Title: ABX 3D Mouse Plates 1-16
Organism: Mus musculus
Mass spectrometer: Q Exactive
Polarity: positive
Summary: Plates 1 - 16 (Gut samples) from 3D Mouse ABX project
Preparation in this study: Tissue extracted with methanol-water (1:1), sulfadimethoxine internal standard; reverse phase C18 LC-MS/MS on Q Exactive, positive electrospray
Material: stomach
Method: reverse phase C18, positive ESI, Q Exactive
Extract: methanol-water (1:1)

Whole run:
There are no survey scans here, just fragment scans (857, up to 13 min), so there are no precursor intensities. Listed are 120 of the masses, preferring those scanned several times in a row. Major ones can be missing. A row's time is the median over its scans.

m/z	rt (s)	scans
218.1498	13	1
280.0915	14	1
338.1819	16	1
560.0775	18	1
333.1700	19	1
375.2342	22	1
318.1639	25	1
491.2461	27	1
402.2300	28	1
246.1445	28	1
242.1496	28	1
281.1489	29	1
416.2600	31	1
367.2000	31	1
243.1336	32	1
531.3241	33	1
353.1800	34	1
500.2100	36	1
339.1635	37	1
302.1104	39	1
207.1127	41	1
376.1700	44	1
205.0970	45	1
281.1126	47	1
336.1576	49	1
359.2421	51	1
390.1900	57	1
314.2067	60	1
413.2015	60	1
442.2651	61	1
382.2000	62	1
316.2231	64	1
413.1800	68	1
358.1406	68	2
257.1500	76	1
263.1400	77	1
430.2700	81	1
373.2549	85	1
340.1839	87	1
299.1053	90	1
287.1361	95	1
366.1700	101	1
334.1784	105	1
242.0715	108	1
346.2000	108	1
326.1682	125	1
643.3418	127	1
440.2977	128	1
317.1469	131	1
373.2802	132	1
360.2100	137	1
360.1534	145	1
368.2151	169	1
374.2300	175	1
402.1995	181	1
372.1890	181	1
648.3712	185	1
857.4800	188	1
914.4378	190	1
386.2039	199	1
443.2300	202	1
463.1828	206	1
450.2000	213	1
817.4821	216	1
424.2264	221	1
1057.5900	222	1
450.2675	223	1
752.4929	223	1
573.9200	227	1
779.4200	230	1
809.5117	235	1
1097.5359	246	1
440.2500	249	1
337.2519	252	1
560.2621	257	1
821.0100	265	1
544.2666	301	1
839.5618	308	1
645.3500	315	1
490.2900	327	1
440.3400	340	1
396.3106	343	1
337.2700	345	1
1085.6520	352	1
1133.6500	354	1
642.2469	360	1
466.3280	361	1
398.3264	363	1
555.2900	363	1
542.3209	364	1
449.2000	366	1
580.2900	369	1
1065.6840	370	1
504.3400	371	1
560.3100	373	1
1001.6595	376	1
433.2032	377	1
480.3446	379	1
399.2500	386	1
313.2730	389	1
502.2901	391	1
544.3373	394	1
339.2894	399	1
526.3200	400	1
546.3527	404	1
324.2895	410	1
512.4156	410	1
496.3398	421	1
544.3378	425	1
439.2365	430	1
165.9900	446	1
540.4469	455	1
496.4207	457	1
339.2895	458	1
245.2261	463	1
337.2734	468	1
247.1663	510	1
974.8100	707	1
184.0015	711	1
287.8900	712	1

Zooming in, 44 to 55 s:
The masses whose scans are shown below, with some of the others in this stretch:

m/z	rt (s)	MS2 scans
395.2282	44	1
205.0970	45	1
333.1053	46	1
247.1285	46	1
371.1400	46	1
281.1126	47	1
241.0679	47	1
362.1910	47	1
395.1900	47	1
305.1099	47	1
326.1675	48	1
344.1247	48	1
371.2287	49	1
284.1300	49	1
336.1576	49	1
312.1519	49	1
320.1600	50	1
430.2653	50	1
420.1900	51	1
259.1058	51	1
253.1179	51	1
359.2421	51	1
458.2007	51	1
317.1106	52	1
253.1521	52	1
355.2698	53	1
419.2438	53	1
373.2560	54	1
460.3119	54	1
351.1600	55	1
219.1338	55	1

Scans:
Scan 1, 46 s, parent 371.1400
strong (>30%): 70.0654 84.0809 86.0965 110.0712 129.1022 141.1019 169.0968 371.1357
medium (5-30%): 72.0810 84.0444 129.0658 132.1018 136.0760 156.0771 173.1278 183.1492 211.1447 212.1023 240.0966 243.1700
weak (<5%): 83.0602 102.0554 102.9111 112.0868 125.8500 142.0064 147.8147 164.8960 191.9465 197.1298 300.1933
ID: Tentative formulas, best first: C11H23N4O10+, score 0.10. By mass alone: 110.0712 C5H8N3+, 86.0965 C5H12N+, 84.0809 C5H10N+, 84.0444 C4H6NO+, 70.0654 C4H8N+. Possible markers: 110.0712 (histidine immonium), 86.0965 (leucine or isoleucine immonium), 84.0809 (lysine or pipecolate immonium).

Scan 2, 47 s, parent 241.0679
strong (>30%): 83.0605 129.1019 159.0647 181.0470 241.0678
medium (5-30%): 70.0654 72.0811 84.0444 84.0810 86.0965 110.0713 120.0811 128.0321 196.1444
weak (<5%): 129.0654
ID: Losses from the precursor: C2H4O2 to 181.0470. By mass alone: 110.0713 C5H8N3+, 84.0444 C4H6NO+, 83.0605 C4H7N2+, 70.0654 C4H8N+. Possible markers: 84.0444 (glutamate or glutamine fragment).

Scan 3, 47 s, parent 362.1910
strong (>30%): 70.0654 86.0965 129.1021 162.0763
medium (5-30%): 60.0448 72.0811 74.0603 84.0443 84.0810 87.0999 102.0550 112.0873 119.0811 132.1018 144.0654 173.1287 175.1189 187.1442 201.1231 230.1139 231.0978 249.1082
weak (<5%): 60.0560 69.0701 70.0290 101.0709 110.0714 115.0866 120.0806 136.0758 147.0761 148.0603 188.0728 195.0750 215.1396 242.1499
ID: Ion formula probably C15H28N3O7+. This scan alone may not settle the call.
Structure candidates for C15H27N3O7 [M+H]+, most likely first: Thr-Glu-Ile, CCC(C)C(NC(=O)C(CCC(=O)O)NC(=O)C(N)C(C)O)C(=O)O 0.05; Ile-Glu-Thr, CCC(C)C(N)C(=O)NC(CCC(=O)O)C(=O)NC(C(=O)O)C(C)O 0.05; Leu-Glu-Thr, CC(C)CC(N)C(=O)NC(CCC(=O)O)C(=O)NC(C(=O)O)C(C)O 0.04; none of these 0.86

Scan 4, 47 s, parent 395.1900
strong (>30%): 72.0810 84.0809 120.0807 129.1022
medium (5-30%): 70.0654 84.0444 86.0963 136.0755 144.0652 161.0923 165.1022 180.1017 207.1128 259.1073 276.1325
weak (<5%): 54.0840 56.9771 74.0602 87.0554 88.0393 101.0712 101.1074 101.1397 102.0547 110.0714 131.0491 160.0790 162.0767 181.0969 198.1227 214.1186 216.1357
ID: Ion formula probably C18H27N4O6+. This scan alone may not settle the call.
Structure candidates for C18H26N4O6 [M+H]+, most likely first: Val-Asn-Tyr, CC(C)C(N)C(=O)NC(CC(N)=O)C(=O)NC(Cc1ccc(O)cc1)C(=O)O 0.13; none of these 0.87

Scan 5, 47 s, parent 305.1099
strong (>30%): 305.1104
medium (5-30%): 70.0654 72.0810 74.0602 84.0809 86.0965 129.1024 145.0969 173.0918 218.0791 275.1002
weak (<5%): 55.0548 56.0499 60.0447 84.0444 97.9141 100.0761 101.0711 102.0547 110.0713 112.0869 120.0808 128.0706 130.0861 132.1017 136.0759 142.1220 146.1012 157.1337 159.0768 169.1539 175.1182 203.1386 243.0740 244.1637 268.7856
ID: Likely formula C13H18N2O5 ([M+Na]+, ion C13H18N2NaO5+).

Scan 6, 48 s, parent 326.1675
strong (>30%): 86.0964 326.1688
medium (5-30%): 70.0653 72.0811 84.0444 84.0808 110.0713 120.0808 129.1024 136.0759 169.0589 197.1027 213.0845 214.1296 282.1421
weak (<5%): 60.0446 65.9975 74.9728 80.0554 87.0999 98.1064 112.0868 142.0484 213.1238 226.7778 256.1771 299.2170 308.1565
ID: Ion formula probably C13H25N3NaO5+.

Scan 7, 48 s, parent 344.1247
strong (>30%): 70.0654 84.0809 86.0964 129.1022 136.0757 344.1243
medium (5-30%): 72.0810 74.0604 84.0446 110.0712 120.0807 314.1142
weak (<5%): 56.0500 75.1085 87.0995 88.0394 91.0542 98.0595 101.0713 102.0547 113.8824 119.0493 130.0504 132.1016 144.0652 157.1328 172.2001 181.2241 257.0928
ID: Tentative formulas, best first: C17H18N3O5+, score 0.11. By mass alone: 136.0757 C8H10NO+, 86.0964 C5H12N+, 84.0809 C5H10N+, 72.0810 C4H10N+, 70.0654 C4H8N+. Possible markers: 136.0757 (tyrosine immonium), 86.0964 (leucine or isoleucine immonium), 84.0809 (lysine or pipecolate immonium).

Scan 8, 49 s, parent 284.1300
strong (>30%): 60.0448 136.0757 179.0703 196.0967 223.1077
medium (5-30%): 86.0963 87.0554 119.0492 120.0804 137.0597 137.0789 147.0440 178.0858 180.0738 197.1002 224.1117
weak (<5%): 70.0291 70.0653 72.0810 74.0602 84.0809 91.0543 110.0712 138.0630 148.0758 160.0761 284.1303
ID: Ion formula probably C14H22NO3S+.

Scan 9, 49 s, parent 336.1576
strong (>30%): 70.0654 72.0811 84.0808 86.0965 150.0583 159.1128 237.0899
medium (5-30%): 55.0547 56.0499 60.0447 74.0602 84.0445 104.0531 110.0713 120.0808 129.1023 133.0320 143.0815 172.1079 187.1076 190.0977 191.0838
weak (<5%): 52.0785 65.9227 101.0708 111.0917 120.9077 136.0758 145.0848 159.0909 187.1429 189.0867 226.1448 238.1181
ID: Likely formula C13H25N3O5S ([M+H]+, ion C13H26N3O5S+).
Structure candidates for C13H25N3O5S [M+H]+, most likely first: Val-Ser-Met, CSCCC(NC(=O)C(CO)NC(=O)C(N)C(C)C)C(=O)O 0.49; none of these 0.51

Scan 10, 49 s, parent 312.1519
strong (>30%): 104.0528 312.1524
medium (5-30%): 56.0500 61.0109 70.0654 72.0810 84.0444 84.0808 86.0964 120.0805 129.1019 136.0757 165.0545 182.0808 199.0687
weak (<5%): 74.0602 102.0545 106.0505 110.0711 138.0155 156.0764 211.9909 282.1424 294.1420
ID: Ion formula probably C9H22N5O7+. May be an in-source fragment.

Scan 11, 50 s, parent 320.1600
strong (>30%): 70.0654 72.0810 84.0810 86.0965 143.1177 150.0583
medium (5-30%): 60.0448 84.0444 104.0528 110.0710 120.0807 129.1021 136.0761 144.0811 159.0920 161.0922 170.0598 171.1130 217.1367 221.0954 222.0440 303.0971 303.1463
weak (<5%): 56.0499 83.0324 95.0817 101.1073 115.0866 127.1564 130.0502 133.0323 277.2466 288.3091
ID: Ion formula probably C16H22N3O4+. This scan alone may not settle the call.

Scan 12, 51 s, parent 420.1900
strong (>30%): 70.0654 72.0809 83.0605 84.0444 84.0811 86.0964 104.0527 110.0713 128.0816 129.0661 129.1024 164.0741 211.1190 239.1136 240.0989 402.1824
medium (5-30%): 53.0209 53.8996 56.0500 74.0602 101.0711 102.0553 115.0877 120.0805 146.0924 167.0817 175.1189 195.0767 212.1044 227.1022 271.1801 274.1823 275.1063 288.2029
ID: Tentative formulas, best first: C16H30N5O6S+, score 0.14. By mass alone: 129.0661 C5H9N2O2+, 86.0964 C5H12N+, 84.0444 C4H6NO+, 72.0809 C4H10N+, 70.0654 C4H8N+. Possible markers: 86.0964 (leucine or isoleucine immonium), 84.0444 (glutamate or glutamine fragment), 70.0654 (proline immonium).

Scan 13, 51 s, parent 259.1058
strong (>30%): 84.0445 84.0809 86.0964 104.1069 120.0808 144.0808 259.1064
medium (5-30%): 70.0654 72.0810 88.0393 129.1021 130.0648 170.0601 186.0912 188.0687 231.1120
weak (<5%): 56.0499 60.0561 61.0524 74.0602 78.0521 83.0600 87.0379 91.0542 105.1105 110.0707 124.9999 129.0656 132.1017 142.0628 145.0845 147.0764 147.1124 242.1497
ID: Likely formula C12H16N2O3 ([M+Na]+, ion C12H16N2NaO3+). This ion alone may not settle the call.

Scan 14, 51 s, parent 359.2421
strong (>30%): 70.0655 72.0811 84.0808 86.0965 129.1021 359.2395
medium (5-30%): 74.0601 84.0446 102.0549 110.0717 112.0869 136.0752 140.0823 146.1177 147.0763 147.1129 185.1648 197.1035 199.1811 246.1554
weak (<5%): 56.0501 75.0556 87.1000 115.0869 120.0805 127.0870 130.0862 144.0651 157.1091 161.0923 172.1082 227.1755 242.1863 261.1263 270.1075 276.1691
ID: By mass alone: 86.0965 C5H12N+, 84.0808 C5H10N+, 84.0446 C4H6NO+, 72.0811 C4H10N+, 70.0655 C4H8N+. Possible markers: 86.0965 (leucine or isoleucine immonium), 84.0808 (lysine or pipecolate immonium), 84.0446 (glutamate or glutamine fragment).

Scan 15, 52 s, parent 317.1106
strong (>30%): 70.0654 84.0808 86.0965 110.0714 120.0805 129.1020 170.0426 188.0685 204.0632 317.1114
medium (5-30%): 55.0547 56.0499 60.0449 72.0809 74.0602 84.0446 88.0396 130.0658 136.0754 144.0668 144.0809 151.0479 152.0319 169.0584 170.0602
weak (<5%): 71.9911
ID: Likely formula C14H18N2O5 ([M+Na]+, ion C14H18N2NaO5+). Class: Carboxylic acids and derivatives. This scan alone may not settle the call.
Structure candidates for C14H18N2O5 [M+Na]+, most likely first: Glutamylphenylalanine, NC(CCC(=O)NC(Cc1ccccc1)C(=O)O)C(=O)O 0.24; 4-amino-4-[(1-carboxy-2-phenylethyl)carbamoyl]butanoic acid, NC(CCC(=O)O)C(=O)NC(Cc1ccccc1)C(=O)O 0.04; none of these 0.72

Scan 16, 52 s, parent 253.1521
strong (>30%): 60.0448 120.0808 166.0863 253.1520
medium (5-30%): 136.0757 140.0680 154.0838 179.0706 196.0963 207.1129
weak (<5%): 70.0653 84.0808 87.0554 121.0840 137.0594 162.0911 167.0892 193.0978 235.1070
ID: Likely formula C11H22N2O3 ([M+Na]+, ion C11H22N2NaO3+). Class: Carboxylic acids and derivatives.

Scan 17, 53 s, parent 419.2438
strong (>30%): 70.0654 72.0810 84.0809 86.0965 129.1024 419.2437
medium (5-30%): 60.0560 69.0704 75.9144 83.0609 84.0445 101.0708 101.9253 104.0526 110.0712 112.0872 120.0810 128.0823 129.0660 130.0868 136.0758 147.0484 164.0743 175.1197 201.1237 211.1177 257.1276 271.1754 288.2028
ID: Tentative formulas, best first: C25H31N4O2+, score 0.26. By mass alone: 110.0712 C5H8N3+, 86.0965 C5H12N+, 84.0809 C5H10N+, 72.0810 C4H10N+, 70.0654 C4H8N+. Possible markers: 110.0712 (histidine immonium), 86.0965 (leucine or isoleucine immonium), 84.0809 (lysine or pipecolate immonium).

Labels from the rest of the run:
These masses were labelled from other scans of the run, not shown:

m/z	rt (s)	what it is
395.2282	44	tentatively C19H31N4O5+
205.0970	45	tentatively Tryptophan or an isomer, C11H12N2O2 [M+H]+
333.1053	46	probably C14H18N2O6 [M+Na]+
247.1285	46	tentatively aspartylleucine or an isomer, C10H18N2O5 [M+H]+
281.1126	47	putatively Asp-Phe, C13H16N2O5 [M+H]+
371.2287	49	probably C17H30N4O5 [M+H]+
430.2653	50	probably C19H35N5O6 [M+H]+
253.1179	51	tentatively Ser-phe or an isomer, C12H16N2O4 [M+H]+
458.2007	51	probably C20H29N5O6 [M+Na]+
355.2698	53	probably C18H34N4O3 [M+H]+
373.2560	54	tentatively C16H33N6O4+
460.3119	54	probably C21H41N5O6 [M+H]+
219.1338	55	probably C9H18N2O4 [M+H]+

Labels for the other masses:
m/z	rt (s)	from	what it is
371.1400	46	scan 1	unassigned
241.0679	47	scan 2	unassigned
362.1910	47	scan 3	tentatively C15H28N3O7+
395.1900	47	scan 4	tentatively C18H27N4O6+
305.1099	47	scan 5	probably C13H18N2O5 [M+Na]+
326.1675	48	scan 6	tentatively C13H25N3NaO5+
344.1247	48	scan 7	unassigned
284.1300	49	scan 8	tentatively C14H22NO3S+
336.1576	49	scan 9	probably C13H25N3O5S [M+H]+
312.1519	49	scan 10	tentatively C9H22N5O7+
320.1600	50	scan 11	tentatively C16H22N3O4+
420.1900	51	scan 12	unassigned
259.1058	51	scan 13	probably C12H16N2O3 [M+Na]+
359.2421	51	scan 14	unassigned
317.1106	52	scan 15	probably C14H18N2O5 [M+Na]+
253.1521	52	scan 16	probably C11H22N2O3 [M+Na]+
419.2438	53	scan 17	unassigned
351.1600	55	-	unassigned